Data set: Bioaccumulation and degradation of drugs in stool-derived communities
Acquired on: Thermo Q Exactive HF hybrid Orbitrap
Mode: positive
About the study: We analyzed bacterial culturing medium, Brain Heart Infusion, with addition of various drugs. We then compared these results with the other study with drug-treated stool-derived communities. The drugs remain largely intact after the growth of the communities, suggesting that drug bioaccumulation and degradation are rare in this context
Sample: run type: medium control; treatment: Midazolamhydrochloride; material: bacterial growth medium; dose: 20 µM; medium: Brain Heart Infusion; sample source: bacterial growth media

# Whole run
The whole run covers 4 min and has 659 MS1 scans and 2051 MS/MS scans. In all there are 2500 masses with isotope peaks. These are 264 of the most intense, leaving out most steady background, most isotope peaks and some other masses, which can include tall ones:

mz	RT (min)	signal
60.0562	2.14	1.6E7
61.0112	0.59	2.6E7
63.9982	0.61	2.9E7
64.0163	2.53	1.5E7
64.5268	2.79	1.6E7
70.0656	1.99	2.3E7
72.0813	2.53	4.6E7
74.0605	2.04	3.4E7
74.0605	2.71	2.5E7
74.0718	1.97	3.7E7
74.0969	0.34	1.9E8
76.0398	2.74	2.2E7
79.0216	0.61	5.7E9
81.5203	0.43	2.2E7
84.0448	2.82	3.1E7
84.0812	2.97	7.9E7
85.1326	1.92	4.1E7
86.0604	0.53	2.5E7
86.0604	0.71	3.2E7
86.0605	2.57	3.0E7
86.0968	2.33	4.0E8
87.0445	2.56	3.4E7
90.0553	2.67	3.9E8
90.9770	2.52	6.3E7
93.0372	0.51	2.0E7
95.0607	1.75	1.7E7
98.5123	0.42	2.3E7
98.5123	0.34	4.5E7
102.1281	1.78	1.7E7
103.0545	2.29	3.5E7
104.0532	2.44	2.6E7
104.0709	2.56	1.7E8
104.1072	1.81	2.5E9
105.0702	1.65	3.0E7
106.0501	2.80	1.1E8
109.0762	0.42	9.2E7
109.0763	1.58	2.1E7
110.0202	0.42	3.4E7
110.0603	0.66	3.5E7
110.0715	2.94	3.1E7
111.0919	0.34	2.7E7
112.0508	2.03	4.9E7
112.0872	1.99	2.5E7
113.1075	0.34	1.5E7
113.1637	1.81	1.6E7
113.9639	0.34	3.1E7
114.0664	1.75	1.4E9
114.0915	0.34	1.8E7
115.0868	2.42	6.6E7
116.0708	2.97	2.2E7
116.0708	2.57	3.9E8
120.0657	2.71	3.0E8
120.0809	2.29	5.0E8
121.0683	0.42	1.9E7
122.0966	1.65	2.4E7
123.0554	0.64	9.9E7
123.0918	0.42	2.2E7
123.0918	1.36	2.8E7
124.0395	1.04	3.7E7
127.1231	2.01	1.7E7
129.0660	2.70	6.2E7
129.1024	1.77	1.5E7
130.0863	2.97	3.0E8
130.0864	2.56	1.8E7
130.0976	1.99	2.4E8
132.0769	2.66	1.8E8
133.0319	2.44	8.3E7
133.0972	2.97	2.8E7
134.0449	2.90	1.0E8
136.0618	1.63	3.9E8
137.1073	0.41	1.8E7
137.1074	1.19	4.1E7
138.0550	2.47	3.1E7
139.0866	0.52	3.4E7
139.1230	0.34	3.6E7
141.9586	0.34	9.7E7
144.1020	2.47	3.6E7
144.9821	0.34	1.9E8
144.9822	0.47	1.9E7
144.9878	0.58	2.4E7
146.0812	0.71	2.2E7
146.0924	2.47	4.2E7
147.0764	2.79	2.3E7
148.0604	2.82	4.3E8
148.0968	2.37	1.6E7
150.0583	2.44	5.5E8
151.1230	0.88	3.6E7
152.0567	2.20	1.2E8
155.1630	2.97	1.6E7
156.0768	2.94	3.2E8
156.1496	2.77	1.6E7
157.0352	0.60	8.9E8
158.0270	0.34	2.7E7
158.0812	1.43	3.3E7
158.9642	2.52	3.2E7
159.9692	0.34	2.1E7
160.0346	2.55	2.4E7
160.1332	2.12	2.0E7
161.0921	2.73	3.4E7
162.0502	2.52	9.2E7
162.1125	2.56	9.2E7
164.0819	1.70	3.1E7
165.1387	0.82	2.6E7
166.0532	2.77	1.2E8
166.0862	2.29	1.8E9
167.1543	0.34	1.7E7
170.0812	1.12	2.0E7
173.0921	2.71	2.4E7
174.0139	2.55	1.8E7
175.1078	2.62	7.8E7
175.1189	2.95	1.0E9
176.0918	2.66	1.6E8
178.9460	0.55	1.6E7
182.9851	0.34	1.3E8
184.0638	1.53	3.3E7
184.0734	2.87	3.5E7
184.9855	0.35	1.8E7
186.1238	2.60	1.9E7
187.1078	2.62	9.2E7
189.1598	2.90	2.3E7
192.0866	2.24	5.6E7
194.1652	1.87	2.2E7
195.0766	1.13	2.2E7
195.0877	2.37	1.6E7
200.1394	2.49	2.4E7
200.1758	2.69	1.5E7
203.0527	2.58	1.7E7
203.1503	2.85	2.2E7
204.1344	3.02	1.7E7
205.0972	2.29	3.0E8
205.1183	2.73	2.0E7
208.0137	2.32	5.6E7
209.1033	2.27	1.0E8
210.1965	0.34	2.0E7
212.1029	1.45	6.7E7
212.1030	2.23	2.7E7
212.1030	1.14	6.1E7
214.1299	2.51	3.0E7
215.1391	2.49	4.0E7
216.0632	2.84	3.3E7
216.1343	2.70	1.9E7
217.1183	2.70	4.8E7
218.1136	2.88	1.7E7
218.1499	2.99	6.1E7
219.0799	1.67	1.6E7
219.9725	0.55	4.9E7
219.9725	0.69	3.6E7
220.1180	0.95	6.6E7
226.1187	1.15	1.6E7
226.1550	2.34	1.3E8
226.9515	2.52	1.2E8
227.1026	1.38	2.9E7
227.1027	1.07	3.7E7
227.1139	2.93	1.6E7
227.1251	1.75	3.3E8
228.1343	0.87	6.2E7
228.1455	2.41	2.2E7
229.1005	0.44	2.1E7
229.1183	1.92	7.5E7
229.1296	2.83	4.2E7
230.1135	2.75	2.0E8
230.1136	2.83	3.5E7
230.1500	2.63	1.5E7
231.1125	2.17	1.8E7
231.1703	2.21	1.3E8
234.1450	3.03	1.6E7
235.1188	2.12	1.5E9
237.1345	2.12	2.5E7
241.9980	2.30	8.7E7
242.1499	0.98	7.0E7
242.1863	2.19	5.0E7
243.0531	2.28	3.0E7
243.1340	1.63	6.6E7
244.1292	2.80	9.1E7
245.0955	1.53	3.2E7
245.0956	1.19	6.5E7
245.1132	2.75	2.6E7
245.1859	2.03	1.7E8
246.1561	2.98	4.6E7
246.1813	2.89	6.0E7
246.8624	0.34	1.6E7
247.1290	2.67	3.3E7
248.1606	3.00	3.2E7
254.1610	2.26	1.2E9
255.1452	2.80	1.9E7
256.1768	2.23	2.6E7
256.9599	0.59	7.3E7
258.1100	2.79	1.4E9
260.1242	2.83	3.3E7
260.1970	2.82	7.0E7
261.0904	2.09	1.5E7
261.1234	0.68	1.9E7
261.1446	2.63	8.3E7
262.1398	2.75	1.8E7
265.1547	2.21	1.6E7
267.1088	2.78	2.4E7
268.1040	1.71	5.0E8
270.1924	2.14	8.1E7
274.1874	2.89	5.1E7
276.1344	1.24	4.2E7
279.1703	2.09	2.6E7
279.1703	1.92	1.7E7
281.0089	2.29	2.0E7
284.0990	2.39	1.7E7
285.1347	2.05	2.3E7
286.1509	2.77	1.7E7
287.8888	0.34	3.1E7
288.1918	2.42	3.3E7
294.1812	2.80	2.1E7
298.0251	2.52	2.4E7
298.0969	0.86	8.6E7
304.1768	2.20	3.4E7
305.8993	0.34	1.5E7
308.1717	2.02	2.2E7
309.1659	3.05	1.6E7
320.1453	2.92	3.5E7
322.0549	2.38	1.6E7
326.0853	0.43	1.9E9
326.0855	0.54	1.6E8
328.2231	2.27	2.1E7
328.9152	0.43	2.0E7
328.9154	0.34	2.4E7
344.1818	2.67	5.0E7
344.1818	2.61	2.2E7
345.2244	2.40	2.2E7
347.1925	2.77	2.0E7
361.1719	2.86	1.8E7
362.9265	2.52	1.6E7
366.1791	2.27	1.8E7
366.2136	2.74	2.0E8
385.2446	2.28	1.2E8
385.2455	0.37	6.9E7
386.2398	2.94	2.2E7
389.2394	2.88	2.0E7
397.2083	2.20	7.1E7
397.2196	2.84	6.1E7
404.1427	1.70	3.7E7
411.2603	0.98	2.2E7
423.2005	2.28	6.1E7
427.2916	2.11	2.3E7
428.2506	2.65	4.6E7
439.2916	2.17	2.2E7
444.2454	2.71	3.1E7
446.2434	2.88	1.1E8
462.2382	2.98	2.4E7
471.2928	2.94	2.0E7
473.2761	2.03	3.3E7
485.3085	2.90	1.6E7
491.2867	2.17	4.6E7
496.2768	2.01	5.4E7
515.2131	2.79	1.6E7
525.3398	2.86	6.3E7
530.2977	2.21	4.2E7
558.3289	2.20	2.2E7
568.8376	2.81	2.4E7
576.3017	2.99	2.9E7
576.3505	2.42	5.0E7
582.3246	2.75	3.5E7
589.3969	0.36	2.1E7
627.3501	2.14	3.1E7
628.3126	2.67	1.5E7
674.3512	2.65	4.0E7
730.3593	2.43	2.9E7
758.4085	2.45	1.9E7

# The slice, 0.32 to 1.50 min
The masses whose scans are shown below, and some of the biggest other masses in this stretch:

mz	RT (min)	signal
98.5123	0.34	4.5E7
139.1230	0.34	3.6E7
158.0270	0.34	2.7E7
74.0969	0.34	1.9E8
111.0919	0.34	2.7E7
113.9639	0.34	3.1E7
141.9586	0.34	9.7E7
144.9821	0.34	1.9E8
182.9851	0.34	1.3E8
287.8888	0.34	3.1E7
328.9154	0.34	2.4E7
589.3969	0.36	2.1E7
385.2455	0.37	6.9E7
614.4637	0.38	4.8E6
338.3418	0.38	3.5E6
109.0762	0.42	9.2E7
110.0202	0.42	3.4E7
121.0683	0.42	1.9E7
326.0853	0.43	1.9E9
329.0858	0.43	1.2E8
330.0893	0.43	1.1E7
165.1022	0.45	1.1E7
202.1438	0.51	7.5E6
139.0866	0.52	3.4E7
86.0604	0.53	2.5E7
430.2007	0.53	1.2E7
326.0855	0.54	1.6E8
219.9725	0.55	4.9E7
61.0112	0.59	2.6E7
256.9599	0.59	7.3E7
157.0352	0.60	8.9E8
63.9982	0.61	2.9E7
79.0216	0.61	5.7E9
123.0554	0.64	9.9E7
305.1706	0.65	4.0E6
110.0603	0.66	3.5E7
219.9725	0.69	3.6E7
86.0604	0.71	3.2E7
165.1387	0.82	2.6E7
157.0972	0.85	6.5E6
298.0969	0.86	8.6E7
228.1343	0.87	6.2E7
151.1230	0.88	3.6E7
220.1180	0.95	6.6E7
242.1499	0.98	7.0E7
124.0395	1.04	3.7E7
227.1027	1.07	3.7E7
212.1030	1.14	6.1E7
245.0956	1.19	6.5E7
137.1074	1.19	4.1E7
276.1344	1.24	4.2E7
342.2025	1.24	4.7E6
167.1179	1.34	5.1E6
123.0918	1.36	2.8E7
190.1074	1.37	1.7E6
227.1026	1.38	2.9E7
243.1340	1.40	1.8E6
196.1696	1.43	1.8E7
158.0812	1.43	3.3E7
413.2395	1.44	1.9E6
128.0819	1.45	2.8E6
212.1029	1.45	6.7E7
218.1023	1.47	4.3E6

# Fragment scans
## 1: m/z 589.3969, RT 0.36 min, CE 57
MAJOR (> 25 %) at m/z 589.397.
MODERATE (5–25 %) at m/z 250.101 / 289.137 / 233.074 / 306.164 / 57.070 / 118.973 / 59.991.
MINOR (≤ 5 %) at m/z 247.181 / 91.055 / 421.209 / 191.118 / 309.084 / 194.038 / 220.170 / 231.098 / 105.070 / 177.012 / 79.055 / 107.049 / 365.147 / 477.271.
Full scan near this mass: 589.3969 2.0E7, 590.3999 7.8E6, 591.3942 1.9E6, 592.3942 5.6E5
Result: C33H57N4OS2+; most likely C33H56N4OS2 as [M+H]+. No structure assigned. Class: Thioethers.
Candidates for C33H56N4OS2 [M+H]+, with the chance of each:
- CCCCCCCCSc1nc(Nc2cc(C(C)(C)C)c(O)c(C(C)(C)C)c2)nc(SCCCCCCCC)n1: 48%
- other: 52%
Assigned peaks:
- 57.070 C4H9+
- 59.991 CH2NS+
- 79.055 C6H7+
- 91.055 C7H7+
- 105.070 C8H9+
- 107.049 C7H7O+
- 118.973 C2H3N2S2+
- 177.012 C8H5N2OS+
- 191.118 C11H15N2O+
- 194.038 C8H8N3OS+
- 220.170 C14H22NO+
- 231.098 C10H19N2S2+
- 233.074 C12H13N2OS+
- 247.181 C15H23N2O+
- 250.101 C12H16N3OS+
- 289.137 C16H21N2OS+
- 306.164 C16H24N3OS+
- 309.084 C13H17N4OS2+
- 365.147 C17H25N4OS2+
- 589.397 C33H57N4OS2+ precursor

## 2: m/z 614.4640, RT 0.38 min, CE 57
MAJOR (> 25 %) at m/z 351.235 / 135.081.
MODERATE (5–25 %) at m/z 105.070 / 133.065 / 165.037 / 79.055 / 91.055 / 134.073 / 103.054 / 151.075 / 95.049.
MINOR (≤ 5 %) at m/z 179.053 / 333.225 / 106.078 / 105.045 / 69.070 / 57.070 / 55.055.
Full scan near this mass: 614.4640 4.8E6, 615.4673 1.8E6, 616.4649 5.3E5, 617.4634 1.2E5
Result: Fragments with one fitting formula: 135.081 C9H11O+, 105.070 C8H9+, 103.054 C8H7+, 95.049 C6H7O+, 91.055 C7H7+, 79.055 C6H7+.

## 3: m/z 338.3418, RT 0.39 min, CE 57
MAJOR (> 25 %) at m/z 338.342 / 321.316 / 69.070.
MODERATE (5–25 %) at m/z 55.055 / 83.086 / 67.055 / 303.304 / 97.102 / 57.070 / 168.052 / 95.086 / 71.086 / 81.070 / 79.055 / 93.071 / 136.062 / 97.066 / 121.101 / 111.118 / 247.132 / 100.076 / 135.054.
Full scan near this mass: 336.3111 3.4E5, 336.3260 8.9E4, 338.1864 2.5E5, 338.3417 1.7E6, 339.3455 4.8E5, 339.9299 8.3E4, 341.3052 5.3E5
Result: Tentatively the lipid FA 22:1 amide (C22H43NO, [M+H]+).
Assigned peaks:
- 55.055 C4H7+
- 57.070 C4H9+
- 67.055 C5H7+
- 69.070 C5H9+
- 71.086 C5H11+
- 79.055 C6H7+
- 81.070 C6H9+
- 83.086 C6H11+
- 93.071 C7H9+
- 95.086 C7H11+
- 97.066 C6H9O+
- 97.102 C7H13+
- 100.076 C5H10NO+
- 111.118 C8H15+
- 121.101 C9H13+
- 321.316 C22H41O+ (NH3 lost)
- 338.342 C22H44NO+ precursor

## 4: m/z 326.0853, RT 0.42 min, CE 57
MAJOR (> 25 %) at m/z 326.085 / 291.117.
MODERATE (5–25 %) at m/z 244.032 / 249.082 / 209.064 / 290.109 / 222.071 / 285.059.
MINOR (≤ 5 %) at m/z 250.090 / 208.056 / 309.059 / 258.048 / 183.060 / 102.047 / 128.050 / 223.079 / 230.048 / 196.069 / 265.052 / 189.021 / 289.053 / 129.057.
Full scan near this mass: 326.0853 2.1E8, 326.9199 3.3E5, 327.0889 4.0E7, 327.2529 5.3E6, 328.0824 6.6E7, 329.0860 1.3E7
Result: Putatively Midazolam (C18H13ClFN3, [M+H]+): Cc1ncc2n1-c1ccc(Cl)cc1C(c1ccccc1F)=NC2.
Assigned peaks:
- 183.060 C13H8F+
- 189.021 C10H6ClN2+
- 208.056 C14H7FN+
- 209.064 C14H8FN+•
- 222.071 C15H9FN+
- 230.048 C12H9ClN3+ (*C1=NCc2cnc(C)n2-c2ccc(Cl)cc21)
- 244.032 C14H8ClFN+ (C4H6N2 lost)
- 249.082 C16H10FN2+ (C2H4ClN lost)
- 258.048 C15H10ClFN+ (C3H4N2 lost)
- 265.052 C16H10ClN2+ (C2H4FN lost)
- 285.059 C16H11ClFN2+ (C2H3N lost)
- 290.109 C18H13FN3+ (HCl lost)
- 291.117 C18H14FN3+•
- 326.085 C18H14ClFN3+ precursor

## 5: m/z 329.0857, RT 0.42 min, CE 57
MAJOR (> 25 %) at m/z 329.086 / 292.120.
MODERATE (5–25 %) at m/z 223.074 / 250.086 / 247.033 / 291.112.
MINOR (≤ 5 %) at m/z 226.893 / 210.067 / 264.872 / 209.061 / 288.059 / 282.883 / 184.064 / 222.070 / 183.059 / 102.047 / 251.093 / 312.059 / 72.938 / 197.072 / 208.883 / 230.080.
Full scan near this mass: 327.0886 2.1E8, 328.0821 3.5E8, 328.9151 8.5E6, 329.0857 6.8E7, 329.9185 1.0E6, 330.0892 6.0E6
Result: Likely iron adduct ion: FeC12H23N3O2S+.

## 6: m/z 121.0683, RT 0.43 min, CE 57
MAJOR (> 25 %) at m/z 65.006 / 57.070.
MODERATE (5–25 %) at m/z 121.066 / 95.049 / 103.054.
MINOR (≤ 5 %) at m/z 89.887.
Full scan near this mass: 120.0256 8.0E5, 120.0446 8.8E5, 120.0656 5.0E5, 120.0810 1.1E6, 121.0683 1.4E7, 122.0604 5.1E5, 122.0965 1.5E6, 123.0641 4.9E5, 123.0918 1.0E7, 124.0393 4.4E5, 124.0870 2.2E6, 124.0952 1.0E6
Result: C5H13OS+; most likely C5H12OS as [M+H]+. No structure assigned.
Candidates for C5H12OS [M+H]+, with the chance of each:
- 2-methyl-2-methylsulfinylpropane, CS(=O)C(C)(C)C: 18%
- other: 82%
Assigned peaks:
- 57.070 C4H9+ (CH4OS lost)
- 65.006 CH5OS+ (C4H8 lost)

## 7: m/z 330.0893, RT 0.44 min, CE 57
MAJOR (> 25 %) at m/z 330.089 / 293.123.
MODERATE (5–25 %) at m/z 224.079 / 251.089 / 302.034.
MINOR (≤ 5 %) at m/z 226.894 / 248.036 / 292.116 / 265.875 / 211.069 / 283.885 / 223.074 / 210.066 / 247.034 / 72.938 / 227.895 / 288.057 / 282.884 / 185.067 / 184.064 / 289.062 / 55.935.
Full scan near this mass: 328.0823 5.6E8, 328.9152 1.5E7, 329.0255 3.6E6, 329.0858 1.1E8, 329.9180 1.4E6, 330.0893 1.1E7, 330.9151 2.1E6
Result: Tentative composition C14H17N3NaO3S+. This ion alone may not settle the call.

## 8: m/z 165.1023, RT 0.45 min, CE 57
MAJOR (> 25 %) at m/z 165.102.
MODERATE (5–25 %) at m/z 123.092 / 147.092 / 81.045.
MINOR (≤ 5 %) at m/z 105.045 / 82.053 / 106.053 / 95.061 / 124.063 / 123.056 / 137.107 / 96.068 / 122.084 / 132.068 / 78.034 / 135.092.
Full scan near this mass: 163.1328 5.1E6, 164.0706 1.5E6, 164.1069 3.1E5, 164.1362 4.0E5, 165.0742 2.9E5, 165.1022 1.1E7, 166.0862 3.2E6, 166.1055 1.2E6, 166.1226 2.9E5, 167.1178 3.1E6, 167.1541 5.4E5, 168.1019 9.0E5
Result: C9H13N2O+; most likely C9H12N2O as [M+H]+. No structure assigned.
Assigned peaks:
- 81.045 C4H5N2+ (C5H8O lost)
- 95.061 C5H7N2+ (C4H6O lost)
- 105.045 C6H5N2+ (C3H8O lost)
- 106.053 C6H6N2+•
- 123.056 C6H7N2O+ (C3H6 lost)
- 123.092 C7H11N2+ (C2H2O lost)
- 124.063 C6H8N2O+•
- 137.107 C8H13N2+ (CO lost)
- 147.092 C9H11N2+ (H2O lost)
- 165.102 C9H13N2O+ precursor

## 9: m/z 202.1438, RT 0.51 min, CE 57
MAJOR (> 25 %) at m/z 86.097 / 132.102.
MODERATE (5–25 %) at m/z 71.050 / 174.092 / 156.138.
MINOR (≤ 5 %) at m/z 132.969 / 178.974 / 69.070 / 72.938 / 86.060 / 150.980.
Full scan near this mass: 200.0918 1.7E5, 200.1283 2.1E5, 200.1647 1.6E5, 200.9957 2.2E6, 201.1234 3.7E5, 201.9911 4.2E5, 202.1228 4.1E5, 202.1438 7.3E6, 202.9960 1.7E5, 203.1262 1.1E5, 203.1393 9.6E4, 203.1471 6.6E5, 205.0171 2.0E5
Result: C10H20NO3+; most likely C10H19NO3 as [M+H]+. No structure assigned. Class: Carboxylic acids and derivatives.
Assigned peaks:
- 71.050 C4H7O+
- 86.097 C5H12N+
- 132.102 C6H14NO2+ (C4H6O lost)
- 156.138 C9H18NO+ (CH2O2 lost)

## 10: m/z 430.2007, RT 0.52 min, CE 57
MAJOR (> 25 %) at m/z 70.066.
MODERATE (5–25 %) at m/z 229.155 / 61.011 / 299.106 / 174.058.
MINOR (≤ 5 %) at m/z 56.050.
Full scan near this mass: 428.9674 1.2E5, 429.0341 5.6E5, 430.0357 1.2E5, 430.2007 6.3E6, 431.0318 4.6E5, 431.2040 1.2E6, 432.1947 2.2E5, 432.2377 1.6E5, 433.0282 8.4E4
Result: C19H32N3O6S+; most likely C19H31N3O6S as [M+H]+. No structure assigned.
Assigned peaks:
- 61.011 C2H5S+
- 70.066 C4H8N+
- 174.058 C7H12NO2S+
- 229.155 C11H21N2O3+
- 299.106 C13H19N2O4S+

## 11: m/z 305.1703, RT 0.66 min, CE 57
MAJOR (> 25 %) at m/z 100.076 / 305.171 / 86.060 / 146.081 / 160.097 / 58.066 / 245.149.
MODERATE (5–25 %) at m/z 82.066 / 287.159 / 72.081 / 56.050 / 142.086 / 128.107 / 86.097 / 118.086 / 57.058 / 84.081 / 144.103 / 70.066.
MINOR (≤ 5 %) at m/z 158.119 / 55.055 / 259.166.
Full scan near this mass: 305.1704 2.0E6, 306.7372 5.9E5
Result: C13H25N2O6+; most likely C13H24N2O6 as [M+H]+. No structure assigned. Class: Carboxylic acids and derivatives.
Assigned peaks:
- 55.055 C4H7+
- 56.050 C3H6N+
- 58.066 C3H8N+
- 70.066 C4H8N+
- 72.081 C4H10N+
- 82.066 C5H8N+
- 84.081 C5H10N+
- 86.060 C4H8NO+
- 86.097 C5H12N+
- 100.076 C5H10NO+
- 118.086 C5H12NO2+
- 128.107 C7H14NO+
- 142.086 C7H12NO2+
- 144.103 C7H14NO2+
- 146.081 C6H12NO3+
- 158.119 C8H16NO2+
- 160.097 C7H14NO3+
- 259.166 C12H23N2O4+ (CH2O2 lost)
- 305.171 C13H25N2O6+ precursor

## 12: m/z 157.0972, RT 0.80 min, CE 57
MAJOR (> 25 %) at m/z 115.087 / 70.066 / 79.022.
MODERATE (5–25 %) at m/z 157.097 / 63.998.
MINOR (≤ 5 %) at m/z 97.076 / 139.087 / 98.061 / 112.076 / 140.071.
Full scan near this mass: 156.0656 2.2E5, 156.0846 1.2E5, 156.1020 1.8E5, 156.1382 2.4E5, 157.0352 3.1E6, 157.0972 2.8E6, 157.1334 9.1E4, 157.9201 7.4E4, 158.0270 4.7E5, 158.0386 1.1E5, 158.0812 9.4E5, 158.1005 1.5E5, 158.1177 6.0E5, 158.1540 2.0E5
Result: C7H13N2O2+; most likely C7H12N2O2 as [M+H]+. No structure assigned. The spectrum may be mixed.
Candidates for C7H12N2O2 [M+H]+, with the chance of each:
- CC(=O)NC1CCCNC1=O: 33%
- other: 67%
Assigned peaks:
- 70.066 C4H8N+ (C3H5NO2 lost)
- 97.076 C5H9N2+ (C2H4O2 lost)
- 115.087 C5H11N2O+ (C2H2O lost)
- 157.097 C7H13N2O2+ precursor

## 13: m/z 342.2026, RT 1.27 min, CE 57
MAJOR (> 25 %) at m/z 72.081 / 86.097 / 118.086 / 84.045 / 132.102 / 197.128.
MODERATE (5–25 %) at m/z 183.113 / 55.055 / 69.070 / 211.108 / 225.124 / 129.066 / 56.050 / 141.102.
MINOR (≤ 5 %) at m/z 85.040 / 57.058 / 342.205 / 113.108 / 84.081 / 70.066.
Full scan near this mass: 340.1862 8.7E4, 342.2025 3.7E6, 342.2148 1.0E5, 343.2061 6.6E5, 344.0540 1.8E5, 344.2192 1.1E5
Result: The ion is C16H28N3O5+. Class: Polypeptides.
Candidates, with the chance of each:
- Glu-Ile-Val, CCC(C)C(NC(=O)C(N)CCC(=O)O)C(=O)NC(C(=O)O)C(C)C as [M+H-H2O]+: 11%
- CCC(C)C(NC(=O)C1CCC(=O)N1)C(=O)NC(C(=O)O)C(C)C as [M+H]+ (in silico): 9%
- other: 80%
Assigned peaks:
- 55.055 C4H7+
- 56.050 C3H6N+
- 69.070 C5H9+
- 72.081 C4H10N+
- 84.045 C4H6NO+
- 85.040 C3H5N2O+
- 86.097 C5H12N+
- 118.086 C5H12NO2+
- 129.066 C5H9N2O2+
- 132.102 C6H14NO2+
- 141.102 C7H13N2O+
- 183.113 C9H15N2O2+
- 197.128 C10H17N2O2+
- 211.108 C10H15N2O3+
- 225.124 C11H17N2O3+
- 342.205 C16H28N3O5+ precursor

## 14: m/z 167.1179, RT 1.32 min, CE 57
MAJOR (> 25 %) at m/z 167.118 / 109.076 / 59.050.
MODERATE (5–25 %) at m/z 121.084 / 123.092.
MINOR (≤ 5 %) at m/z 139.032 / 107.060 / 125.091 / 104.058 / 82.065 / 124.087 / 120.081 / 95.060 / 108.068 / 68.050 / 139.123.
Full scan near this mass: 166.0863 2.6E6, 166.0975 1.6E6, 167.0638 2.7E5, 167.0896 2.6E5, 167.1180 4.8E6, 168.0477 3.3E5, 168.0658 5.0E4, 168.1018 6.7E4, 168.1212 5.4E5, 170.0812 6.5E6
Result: The ion is C9H15N2O+.
Assigned peaks:
- 59.050 C3H7O+
- 107.060 C6H7N2+ (C3H8O lost)
- 109.076 C6H9N2+ (C3H6O lost)
- 123.092 C7H11N2+ (C2H4O lost)
- 167.118 C9H15N2O+ precursor

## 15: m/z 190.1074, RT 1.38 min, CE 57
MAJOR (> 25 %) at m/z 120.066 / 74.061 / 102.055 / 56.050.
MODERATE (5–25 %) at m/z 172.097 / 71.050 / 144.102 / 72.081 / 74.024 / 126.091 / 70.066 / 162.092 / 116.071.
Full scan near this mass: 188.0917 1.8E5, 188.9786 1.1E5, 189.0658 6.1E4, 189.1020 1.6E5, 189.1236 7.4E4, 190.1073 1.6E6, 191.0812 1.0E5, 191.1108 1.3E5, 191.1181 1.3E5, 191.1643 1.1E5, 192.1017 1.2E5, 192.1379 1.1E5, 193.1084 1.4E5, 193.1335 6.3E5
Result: The ion is C8H16NO4+. Class: Carboxylic acids and derivatives.
Assigned peaks:
- 56.050 C3H6N+
- 70.066 C4H8N+
- 71.050 C4H7O+
- 72.081 C4H10N+
- 74.024 C2H4NO2+
- 74.061 C3H8NO+
- 102.055 C4H8NO2+ (C4H8O2 lost)
- 116.071 C5H10NO2+ (C3H6O2 lost)
- 120.066 C4H10NO3+ (C4H6O lost)
- 126.091 C7H12NO+ (CH2O2 + H2O lost)
- 144.102 C7H14NO2+ (CH2O2 lost)
- 172.097 C8H14NO3+ (H2O lost)

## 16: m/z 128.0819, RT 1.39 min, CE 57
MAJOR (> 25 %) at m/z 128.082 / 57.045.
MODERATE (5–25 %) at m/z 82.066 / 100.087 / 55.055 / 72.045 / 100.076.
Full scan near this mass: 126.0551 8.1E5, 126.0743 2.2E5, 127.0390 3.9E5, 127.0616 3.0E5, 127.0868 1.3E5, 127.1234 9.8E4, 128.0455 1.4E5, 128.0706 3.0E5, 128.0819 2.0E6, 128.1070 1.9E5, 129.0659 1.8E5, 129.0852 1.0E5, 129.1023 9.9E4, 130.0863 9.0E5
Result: The ion is C5H10N3O+.
Candidates for C5H9N3O [M+H]+, with the chance of each:
- 2-imino-1,5-dimethylimidazolidin-4-one, CC1C(=O)NC(=N)N1C: 8%
- 2-imino-1,3-dimethylimidazolidin-4-one, CN1CC(=O)N(C)C1=N: 6%
- 5-methyl-2-methyliminoimidazolidin-4-one, CN=C1NC(=O)C(C)N1: 5%
- other: 81%
Assigned peaks:
- 55.055 C4H7+ (CH3N3O lost)
- 57.045 C2H5N2+ (C3H5NO lost)
- 72.045 C3H6NO+ (C2H4N2 lost)
- 100.087 C4H10N3+ (CO lost)
- 128.082 C5H10N3O+ precursor

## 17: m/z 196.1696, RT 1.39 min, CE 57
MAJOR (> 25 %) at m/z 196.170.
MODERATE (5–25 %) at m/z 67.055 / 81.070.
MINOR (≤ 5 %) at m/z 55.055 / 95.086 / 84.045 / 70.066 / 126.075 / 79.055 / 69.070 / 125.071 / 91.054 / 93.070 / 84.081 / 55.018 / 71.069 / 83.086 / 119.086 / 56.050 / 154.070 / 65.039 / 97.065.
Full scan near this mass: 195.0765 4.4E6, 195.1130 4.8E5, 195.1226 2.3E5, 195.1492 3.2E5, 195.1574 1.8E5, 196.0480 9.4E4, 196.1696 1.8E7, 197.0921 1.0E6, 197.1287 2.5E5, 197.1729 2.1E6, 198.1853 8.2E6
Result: C12H22NO+; most likely C12H21NO as [M+H]+. No structure assigned.
Candidates for C12H21NO [M+H]+, with the chance of each:
- 5-[(E)-oct-1-enyl]pyrrolidin-2-one, CCCCCCC=CC1CCC(=O)N1: 16%
- other: 84%
Assigned peaks:
- 55.018 C3H3O+
- 55.055 C4H7+
- 56.050 C3H6N+
- 65.039 C5H5+
- 67.055 C5H7+
- 69.070 C5H9+
- 70.066 C4H8N+
- 79.055 C6H7+
- 81.070 C6H9+
- 83.086 C6H11+
- 84.045 C4H6NO+
- 84.081 C5H10N+
- 91.054 C7H7+
- 93.070 C7H9+
- 95.086 C7H11+
- 97.065 C6H9O+ (C6H13N lost)
- 119.086 C9H11+
- 196.170 C12H22NO+ precursor

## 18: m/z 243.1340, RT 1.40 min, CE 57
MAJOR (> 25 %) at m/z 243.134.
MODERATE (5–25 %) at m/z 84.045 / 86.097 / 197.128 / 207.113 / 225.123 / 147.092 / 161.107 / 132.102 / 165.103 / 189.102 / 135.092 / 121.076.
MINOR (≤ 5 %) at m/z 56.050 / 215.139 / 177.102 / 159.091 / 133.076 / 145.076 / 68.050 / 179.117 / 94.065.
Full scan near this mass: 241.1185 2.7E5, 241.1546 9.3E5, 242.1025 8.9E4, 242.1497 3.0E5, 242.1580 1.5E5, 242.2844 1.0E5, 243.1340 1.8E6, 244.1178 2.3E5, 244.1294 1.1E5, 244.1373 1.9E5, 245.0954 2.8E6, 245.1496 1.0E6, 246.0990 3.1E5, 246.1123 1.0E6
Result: C11H19N2O4+; most likely C11H18N2O4 as [M+H]+. No structure assigned. Class: Diazines.
Assigned peaks:
- 56.050 C3H6N+
- 68.050 C4H6N+
- 84.045 C4H6NO+
- 86.097 C5H12N+
- 94.065 C6H8N+
- 121.076 C7H9N2+
- 132.102 C6H14NO2+
- 133.076 C8H9N2+
- 135.092 C8H11N2+
- 145.076 C9H9N2+
- 147.092 C9H11N2+
- 161.107 C10H13N2+
- 165.103 C9H13N2O+ (C2H6O3 lost)
- 177.102 C10H13N2O+
- 189.102 C11H13N2O+ (3 H2O lost)
- 197.128 C10H17N2O2+ (CH2O2 lost)
- 207.113 C11H15N2O2+ (2 H2O lost)
- 215.139 C10H19N2O3+ (CO lost)
- 243.134 C11H19N2O4+ precursor

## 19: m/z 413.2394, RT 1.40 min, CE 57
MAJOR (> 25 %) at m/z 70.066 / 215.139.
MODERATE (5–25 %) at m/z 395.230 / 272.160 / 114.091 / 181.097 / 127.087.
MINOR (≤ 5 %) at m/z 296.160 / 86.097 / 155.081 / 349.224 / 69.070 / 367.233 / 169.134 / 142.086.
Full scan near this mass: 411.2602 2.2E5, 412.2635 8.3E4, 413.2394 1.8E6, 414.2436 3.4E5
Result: C19H33N4O6+; most likely C19H32N4O6 as [M+H]+. No structure assigned. Class: Polypeptides.
Candidates for C19H32N4O6 [M+H]+, with the chance of each:
- CCC(C)C(NC=O)C(=O)NCC(=O)N1CCCC1C(=O)NC(C(=O)O)C(C)C (in silico): 17%
- other: 83%
Assigned peaks:
- 70.066 C4H8N+
- 114.091 C6H12NO+
- 127.087 C6H11N2O+
- 181.097 C9H13N2O2+
- 215.139 C10H19N2O3+
- 272.160 C12H22N3O4+
- 395.230 C19H31N4O5+ (H2O lost)

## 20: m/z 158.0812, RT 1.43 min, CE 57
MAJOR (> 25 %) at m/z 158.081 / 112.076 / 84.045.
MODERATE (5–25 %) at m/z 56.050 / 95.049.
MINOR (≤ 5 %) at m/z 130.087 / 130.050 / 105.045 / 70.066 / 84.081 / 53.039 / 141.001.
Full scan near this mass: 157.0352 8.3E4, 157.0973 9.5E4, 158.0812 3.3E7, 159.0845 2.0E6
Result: The ion is C7H12NO3+.
Candidates for C7H11NO3 [M+H]+, with the chance of each:
- 1-ethyl-5-oxopyrrolidine-2-carboxylic acid, CCN1C(=O)CCC1C(=O)O: 13%
- other: 87%
Assigned peaks:
- 56.050 C3H6N+
- 84.045 C4H6NO+ (C3H6O2 lost)
- 95.049 C6H7O+ (CH5NO2 lost)
- 112.076 C6H10NO+ (CH2O2 lost)
- 130.087 C6H12NO2+ (CO lost)
- 158.081 C7H12NO3+ precursor

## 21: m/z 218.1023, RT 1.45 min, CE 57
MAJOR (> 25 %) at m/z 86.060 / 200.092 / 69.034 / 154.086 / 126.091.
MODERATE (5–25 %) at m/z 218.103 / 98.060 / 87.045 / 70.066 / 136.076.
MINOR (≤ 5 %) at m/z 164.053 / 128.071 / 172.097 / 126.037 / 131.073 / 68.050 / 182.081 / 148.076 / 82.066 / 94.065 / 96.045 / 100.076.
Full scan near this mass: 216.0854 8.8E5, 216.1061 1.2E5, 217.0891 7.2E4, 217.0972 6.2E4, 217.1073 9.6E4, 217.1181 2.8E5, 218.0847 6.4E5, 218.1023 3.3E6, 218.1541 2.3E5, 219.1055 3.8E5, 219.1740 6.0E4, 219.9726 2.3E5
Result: C9H16NO5+; most likely C9H15NO5 as [M+H]+. No structure assigned.
Assigned peaks:
- 69.034 C4H5O+
- 70.066 C4H8N+
- 86.060 C4H8NO+
- 87.045 C4H7O2+
- 98.060 C5H8NO+
- 126.091 C7H12NO+ (C2H4O4 lost)
- 128.071 C6H10NO2+ (C3H6O3 lost)
- 136.076 C8H10NO+
- 154.086 C8H12NO2+ (CH2O2 + H2O lost)
- 200.092 C9H14NO4+ (H2O lost)
- 218.103 C9H16NO5+ precursor

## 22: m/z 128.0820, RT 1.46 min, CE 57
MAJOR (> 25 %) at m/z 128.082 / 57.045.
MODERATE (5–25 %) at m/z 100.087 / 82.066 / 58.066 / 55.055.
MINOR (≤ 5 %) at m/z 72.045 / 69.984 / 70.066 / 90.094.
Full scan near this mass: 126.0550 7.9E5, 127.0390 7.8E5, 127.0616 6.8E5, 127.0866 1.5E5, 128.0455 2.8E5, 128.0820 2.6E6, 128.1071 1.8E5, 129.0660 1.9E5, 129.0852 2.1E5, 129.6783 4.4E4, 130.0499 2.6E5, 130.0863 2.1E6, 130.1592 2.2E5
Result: The ion is C5H10N3O+.
Candidates for C5H9N3O [M+H]+, with the chance of each:
- 2-imino-1,5-dimethylimidazolidin-4-one, CC1C(=O)NC(=N)N1C: 8%
- 2-imino-1,3-dimethylimidazolidin-4-one, CN1CC(=O)N(C)C1=N: 6%
- 5-methyl-2-methyliminoimidazolidin-4-one, CN=C1NC(=O)C(C)N1: 5%
- other: 81%
Assigned peaks:
- 55.055 C4H7+ (CH3N3O lost)
- 57.045 C2H5N2+ (C3H5NO lost)
- 58.066 C3H8N+ (C2H2N2O lost)
- 70.066 C4H8N+ (CH2N2O lost)
- 72.045 C3H6NO+ (C2H4N2 lost)
- 100.087 C4H10N3+ (CO lost)
- 128.082 C5H10N3O+ precursor

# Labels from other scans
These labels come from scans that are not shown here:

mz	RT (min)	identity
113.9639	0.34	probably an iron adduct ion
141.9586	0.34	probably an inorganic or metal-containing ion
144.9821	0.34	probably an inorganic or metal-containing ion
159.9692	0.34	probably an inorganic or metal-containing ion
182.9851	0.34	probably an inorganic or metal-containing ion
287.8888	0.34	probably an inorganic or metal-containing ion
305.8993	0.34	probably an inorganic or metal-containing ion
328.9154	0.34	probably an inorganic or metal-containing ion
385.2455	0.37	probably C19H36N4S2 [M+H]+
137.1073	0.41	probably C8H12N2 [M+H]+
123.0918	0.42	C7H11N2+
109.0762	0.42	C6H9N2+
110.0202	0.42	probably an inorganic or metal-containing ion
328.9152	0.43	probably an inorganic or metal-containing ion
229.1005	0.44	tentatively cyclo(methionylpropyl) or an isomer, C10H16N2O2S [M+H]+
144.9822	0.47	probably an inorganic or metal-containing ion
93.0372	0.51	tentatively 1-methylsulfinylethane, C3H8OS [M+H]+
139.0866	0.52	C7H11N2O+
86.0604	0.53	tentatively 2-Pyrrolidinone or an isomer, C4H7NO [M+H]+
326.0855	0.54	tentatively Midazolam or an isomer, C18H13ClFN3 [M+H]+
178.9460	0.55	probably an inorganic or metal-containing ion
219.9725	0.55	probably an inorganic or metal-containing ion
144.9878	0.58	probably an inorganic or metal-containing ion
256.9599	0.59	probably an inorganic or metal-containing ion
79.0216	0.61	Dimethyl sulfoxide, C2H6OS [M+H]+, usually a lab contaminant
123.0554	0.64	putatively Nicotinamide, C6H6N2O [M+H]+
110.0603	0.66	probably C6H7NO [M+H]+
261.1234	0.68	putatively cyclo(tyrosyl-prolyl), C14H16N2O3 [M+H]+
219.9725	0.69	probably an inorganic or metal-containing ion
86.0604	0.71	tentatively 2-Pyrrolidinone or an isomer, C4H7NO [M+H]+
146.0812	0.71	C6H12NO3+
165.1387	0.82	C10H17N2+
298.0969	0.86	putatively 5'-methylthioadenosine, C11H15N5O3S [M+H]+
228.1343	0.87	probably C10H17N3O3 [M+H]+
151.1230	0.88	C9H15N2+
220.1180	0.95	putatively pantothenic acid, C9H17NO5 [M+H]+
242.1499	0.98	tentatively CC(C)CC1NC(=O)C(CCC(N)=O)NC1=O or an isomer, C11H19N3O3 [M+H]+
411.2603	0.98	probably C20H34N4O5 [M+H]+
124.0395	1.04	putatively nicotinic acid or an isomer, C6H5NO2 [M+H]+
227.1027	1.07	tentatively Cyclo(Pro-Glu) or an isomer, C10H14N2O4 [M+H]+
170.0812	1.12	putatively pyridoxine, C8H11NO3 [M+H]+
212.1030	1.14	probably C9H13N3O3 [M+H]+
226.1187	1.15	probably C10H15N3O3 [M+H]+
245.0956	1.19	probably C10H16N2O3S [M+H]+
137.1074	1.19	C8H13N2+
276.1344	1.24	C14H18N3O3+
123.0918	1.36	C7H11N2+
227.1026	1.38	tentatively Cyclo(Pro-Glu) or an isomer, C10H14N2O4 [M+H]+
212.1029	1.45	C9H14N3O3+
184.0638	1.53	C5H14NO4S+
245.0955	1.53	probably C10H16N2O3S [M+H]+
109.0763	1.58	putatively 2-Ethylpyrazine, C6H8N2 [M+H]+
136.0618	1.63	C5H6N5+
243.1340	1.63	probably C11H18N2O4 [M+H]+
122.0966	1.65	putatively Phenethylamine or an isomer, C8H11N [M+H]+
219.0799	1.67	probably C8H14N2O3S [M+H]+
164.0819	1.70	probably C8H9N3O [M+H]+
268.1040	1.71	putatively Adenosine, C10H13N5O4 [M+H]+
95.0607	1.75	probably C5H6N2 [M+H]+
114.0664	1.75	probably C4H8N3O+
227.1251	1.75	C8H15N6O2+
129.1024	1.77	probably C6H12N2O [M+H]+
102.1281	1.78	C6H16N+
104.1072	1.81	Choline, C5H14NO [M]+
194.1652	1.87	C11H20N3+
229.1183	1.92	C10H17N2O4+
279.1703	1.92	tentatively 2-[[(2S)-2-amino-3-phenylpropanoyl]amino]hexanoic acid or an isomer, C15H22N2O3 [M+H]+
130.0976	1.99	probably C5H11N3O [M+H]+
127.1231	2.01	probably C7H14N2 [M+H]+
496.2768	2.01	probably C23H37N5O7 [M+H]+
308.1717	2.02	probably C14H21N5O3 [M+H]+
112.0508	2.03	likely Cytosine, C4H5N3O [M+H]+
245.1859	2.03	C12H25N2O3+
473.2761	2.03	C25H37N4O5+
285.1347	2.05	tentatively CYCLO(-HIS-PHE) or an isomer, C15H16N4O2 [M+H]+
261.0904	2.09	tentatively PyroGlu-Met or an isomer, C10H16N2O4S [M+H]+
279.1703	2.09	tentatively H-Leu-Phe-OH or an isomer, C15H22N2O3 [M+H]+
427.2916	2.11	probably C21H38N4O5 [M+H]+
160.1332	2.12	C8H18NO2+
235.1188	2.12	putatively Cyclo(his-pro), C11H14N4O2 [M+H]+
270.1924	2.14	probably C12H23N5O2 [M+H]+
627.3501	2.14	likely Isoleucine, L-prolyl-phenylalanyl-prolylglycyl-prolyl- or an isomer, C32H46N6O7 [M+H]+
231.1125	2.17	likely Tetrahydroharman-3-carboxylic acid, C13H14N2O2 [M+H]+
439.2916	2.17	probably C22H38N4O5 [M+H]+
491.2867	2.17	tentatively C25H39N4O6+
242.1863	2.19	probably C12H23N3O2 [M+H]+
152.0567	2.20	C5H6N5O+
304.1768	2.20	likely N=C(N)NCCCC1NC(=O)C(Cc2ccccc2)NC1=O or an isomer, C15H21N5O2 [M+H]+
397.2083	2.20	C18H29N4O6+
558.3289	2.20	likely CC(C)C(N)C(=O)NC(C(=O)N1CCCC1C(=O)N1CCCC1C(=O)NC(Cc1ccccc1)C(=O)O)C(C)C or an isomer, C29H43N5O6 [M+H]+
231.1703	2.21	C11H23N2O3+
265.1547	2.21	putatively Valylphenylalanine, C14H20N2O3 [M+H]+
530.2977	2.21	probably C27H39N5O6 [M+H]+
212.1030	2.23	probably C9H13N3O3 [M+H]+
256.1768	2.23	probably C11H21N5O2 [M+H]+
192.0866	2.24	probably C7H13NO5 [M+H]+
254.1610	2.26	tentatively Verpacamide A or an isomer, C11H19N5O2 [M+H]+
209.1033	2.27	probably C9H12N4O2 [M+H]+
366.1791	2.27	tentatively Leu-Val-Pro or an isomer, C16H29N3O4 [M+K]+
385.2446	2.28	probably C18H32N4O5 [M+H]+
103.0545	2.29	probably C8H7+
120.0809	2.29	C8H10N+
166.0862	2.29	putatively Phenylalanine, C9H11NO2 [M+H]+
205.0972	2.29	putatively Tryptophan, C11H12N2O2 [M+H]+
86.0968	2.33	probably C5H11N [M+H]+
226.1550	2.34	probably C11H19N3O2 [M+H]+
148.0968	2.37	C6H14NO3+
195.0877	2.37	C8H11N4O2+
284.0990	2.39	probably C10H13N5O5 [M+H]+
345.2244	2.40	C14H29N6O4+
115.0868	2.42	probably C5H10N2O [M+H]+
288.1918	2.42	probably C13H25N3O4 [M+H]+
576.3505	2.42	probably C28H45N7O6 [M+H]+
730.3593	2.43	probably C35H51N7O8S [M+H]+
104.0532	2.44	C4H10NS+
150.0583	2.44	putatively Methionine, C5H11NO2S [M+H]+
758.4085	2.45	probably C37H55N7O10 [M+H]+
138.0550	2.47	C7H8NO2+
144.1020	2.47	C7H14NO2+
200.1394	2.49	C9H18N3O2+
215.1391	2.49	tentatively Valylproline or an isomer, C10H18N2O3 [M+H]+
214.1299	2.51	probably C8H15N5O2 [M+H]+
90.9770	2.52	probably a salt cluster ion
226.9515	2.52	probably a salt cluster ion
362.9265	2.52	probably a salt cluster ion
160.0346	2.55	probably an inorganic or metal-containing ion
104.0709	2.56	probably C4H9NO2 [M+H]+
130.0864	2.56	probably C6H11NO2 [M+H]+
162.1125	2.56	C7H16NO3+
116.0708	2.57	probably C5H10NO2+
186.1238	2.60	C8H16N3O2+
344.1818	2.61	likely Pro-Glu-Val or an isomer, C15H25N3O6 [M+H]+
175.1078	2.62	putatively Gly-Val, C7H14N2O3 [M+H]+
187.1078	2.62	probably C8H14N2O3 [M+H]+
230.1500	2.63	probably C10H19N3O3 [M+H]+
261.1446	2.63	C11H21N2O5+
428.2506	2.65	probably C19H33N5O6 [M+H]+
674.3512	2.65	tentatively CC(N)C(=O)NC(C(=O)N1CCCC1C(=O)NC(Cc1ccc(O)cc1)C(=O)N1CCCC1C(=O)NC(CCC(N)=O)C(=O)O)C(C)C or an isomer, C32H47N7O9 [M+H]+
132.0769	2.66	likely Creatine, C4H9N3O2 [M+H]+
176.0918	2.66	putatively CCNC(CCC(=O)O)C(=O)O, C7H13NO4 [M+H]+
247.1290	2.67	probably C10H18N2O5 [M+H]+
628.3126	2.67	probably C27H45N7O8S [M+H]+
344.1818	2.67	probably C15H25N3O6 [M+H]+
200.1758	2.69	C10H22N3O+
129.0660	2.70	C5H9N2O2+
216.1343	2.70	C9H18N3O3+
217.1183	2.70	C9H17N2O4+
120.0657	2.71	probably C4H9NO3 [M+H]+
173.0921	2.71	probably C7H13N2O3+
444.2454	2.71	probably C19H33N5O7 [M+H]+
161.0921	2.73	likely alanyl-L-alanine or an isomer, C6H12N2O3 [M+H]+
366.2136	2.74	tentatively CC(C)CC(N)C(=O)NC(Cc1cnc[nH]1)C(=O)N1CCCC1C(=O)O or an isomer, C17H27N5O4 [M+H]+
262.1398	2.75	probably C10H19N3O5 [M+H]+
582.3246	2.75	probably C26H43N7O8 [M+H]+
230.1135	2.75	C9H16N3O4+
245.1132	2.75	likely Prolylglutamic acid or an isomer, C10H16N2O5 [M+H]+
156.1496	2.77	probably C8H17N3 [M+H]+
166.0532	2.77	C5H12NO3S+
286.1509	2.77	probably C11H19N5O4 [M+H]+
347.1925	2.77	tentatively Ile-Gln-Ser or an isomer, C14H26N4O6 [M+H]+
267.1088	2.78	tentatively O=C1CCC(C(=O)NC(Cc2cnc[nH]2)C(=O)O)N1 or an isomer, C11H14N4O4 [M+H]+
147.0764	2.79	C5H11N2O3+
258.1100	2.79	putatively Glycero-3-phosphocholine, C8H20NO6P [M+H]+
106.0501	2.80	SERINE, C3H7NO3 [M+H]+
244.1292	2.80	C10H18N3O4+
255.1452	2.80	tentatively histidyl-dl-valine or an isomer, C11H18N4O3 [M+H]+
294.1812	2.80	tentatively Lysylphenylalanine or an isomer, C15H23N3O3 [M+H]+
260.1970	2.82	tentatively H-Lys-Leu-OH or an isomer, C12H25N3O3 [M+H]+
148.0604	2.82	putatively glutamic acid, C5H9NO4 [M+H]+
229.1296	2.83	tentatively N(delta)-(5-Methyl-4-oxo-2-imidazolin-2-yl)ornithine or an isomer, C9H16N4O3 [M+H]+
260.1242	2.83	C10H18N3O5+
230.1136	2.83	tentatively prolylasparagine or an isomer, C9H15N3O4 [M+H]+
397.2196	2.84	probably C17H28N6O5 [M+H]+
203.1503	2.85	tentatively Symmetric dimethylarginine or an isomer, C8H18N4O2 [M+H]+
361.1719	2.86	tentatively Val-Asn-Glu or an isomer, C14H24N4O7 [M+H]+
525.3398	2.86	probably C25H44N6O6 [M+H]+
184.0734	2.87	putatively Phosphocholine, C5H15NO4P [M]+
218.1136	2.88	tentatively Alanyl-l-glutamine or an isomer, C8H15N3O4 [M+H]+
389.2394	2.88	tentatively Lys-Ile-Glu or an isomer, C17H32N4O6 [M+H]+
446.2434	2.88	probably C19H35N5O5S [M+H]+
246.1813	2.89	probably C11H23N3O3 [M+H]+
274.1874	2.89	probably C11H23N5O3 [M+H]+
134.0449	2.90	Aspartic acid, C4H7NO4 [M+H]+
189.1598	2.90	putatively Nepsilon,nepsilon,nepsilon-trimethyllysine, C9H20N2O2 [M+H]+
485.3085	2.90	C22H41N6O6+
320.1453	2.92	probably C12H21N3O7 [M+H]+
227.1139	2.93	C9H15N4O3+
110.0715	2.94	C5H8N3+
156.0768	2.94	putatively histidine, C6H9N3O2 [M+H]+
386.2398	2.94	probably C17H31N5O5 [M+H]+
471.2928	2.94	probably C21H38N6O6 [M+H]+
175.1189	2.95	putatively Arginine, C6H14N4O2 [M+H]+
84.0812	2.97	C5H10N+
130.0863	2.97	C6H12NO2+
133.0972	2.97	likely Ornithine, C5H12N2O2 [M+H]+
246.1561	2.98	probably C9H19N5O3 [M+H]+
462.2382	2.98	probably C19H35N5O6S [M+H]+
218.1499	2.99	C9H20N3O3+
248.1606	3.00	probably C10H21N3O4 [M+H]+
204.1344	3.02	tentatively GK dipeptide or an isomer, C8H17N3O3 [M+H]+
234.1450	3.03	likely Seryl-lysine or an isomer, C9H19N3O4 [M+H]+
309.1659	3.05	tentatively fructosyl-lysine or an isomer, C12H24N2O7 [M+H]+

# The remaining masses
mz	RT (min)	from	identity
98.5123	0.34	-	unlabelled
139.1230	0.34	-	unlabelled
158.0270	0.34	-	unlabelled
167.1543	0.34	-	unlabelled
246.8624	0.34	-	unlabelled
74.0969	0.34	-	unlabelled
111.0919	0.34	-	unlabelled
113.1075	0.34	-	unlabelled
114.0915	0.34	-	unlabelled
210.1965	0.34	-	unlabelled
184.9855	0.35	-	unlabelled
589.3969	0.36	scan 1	probably C33H56N4OS2 [M+H]+
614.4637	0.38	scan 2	unlabelled
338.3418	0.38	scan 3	tentatively FA 22:1 amide, C22H43NO [M+H]+, usually a lab contaminant
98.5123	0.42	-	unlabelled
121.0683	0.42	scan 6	probably C5H12OS [M+H]+
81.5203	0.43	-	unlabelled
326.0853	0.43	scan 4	putatively Midazolam, C18H13ClFN3 [M+H]+
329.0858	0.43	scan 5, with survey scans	probably an isotope peak of 326.0853
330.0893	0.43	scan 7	tentatively C14H17N3NaO3S+
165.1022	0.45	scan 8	probably C9H12N2O [M+H]+
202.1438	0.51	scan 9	probably C10H19NO3 [M+H]+
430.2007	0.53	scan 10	probably C19H31N3O6S [M+H]+
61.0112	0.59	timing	probably [M+H-H2O]+ of the molecule that gives 79.0216 (Dimethyl sulfoxide), usually a lab contaminant
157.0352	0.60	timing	probably [2M+H]+ of the molecule that gives 79.0216 (Dimethyl sulfoxide), usually a lab contaminant
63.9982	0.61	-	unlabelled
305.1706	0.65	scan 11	probably C13H24N2O6 [M+H]+
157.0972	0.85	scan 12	probably C7H12N2O2 [M+H]+ (the spectrum may be mixed)
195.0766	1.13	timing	probably [M+H-NH3]+ of the molecule that gives 212.1030 (C9H13N3O3)
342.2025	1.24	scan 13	C16H28N3O5+
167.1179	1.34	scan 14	C9H15N2O+
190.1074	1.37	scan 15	C8H16NO4+
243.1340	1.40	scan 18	probably C11H18N2O4 [M+H]+
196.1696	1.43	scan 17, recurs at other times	probably C12H21NO [M+H]+ (perhaps background, or a peak's tail)
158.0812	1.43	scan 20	C7H12NO3+
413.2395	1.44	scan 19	probably C19H32N4O6 [M+H]+
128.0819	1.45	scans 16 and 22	C5H10N3O+
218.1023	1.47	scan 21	probably C9H15NO5 [M+H]+
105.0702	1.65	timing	probably [M+H-NH3]+ of the molecule that gives 122.0966 (putatively Phenethylamine or an isomer)
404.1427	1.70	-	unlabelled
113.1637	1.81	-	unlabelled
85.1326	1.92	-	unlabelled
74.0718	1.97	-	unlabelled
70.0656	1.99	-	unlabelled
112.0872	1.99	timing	probably [M+H-H2O]+ of the molecule that gives 130.0976 (C5H11N3O)
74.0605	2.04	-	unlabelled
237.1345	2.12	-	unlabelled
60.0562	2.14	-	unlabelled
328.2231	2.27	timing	probably [M+H]+ of the molecule that gives 366.1791 (tentatively Leu-Val-Pro or an isomer)
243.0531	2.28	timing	probably [M+K]+ of the molecule that gives 205.0972 (putatively Tryptophan)
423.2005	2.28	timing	probably [M+K]+ of the molecule that gives 385.2446 (C18H32N4O5)
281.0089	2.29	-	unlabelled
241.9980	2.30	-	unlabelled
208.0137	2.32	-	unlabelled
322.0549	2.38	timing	probably [M+K]+ of the molecule that gives 284.0990 (C10H13N5O5)
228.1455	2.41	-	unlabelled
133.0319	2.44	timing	probably [M+H-NH3]+ of the molecule that gives 150.0583 (putatively Methionine)
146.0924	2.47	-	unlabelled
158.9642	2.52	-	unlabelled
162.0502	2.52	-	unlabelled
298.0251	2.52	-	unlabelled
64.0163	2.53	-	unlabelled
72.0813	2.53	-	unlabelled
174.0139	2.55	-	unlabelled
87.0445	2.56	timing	probably [M+H-NH3]+ of the molecule that gives 104.0709 (C4H9NO2)
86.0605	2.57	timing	probably [M+H-H2O]+ of the molecule that gives 104.0709 (C4H9NO2)
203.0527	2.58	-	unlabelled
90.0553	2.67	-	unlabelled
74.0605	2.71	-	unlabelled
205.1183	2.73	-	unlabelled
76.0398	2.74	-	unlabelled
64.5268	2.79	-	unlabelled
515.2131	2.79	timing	probably [2M+H]+ of the molecule that gives 258.1100 (putatively Glycero-3-phosphocholine)
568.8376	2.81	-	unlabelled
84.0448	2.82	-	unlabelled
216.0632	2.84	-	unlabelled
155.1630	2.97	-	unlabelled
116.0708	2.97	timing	probably [M+H-NH3]+ of the molecule that gives 133.0972 (likely Ornithine)
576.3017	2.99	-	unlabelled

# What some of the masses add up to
- At 0.61 min, 3 masses probably come from one molecule, Dimethyl sulfoxide (C2H6OS), usually a lab contaminant: 79.0216 [M+H]+, 61.0112 [M+H-H2O]+ and 157.0352 [2M+H]+.
- At 1.14 min, 2 masses probably come from one molecule, C9H13N3O3: 212.1030 [M+H]+ and 195.0766 [M+H-NH3]+.
- At 1.65 min, 2 masses probably come from one molecule, putatively Phenethylamine or an isomer (C8H11N): 122.0966 [M+H]+ and 105.0702 [M+H-NH3]+.
- At 1.99 min, 2 masses probably come from one molecule, C5H11N3O: 130.0976 [M+H]+ and 112.0872 [M+H-H2O]+.
- At 2.27 min, 2 masses probably come from one molecule, tentatively Leu-Val-Pro or an isomer (C16H29N3O4): 366.1791 [M+K]+ and 328.2231 [M+H]+.
- At 2.28 min, 2 masses probably come from one molecule, C18H32N4O5: 385.2446 [M+H]+ and 423.2005 [M+K]+.
- At 2.29 min, 2 masses probably come from one molecule, putatively Tryptophan (C11H12N2O2): 205.0972 [M+H]+ and 243.0531 [M+K]+.
- At 2.39 min, 2 masses probably come from one molecule, C10H13N5O5: 284.0990 [M+H]+ and 322.0549 [M+K]+.
- At 2.44 min, 2 masses probably come from one molecule, putatively Methionine (C5H11NO2S): 150.0583 [M+H]+ and 133.0319 [M+H-NH3]+.
- At 2.56 min, 3 masses probably come from one molecule, C4H9NO2: 104.0709 [M+H]+, 86.0605 [M+H-H2O]+ and 87.0445 [M+H-NH3]+.
- At 2.79 min, 2 masses probably come from one molecule, putatively Glycero-3-phosphocholine (C8H20NO6P): 258.1100 [M+H]+ and 515.2131 [2M+H]+.
- At 2.97 min, 2 masses probably come from one molecule, likely Ornithine (C5H12N2O2): 133.0972 [M+H]+ and 116.0708 [M+H-NH3]+.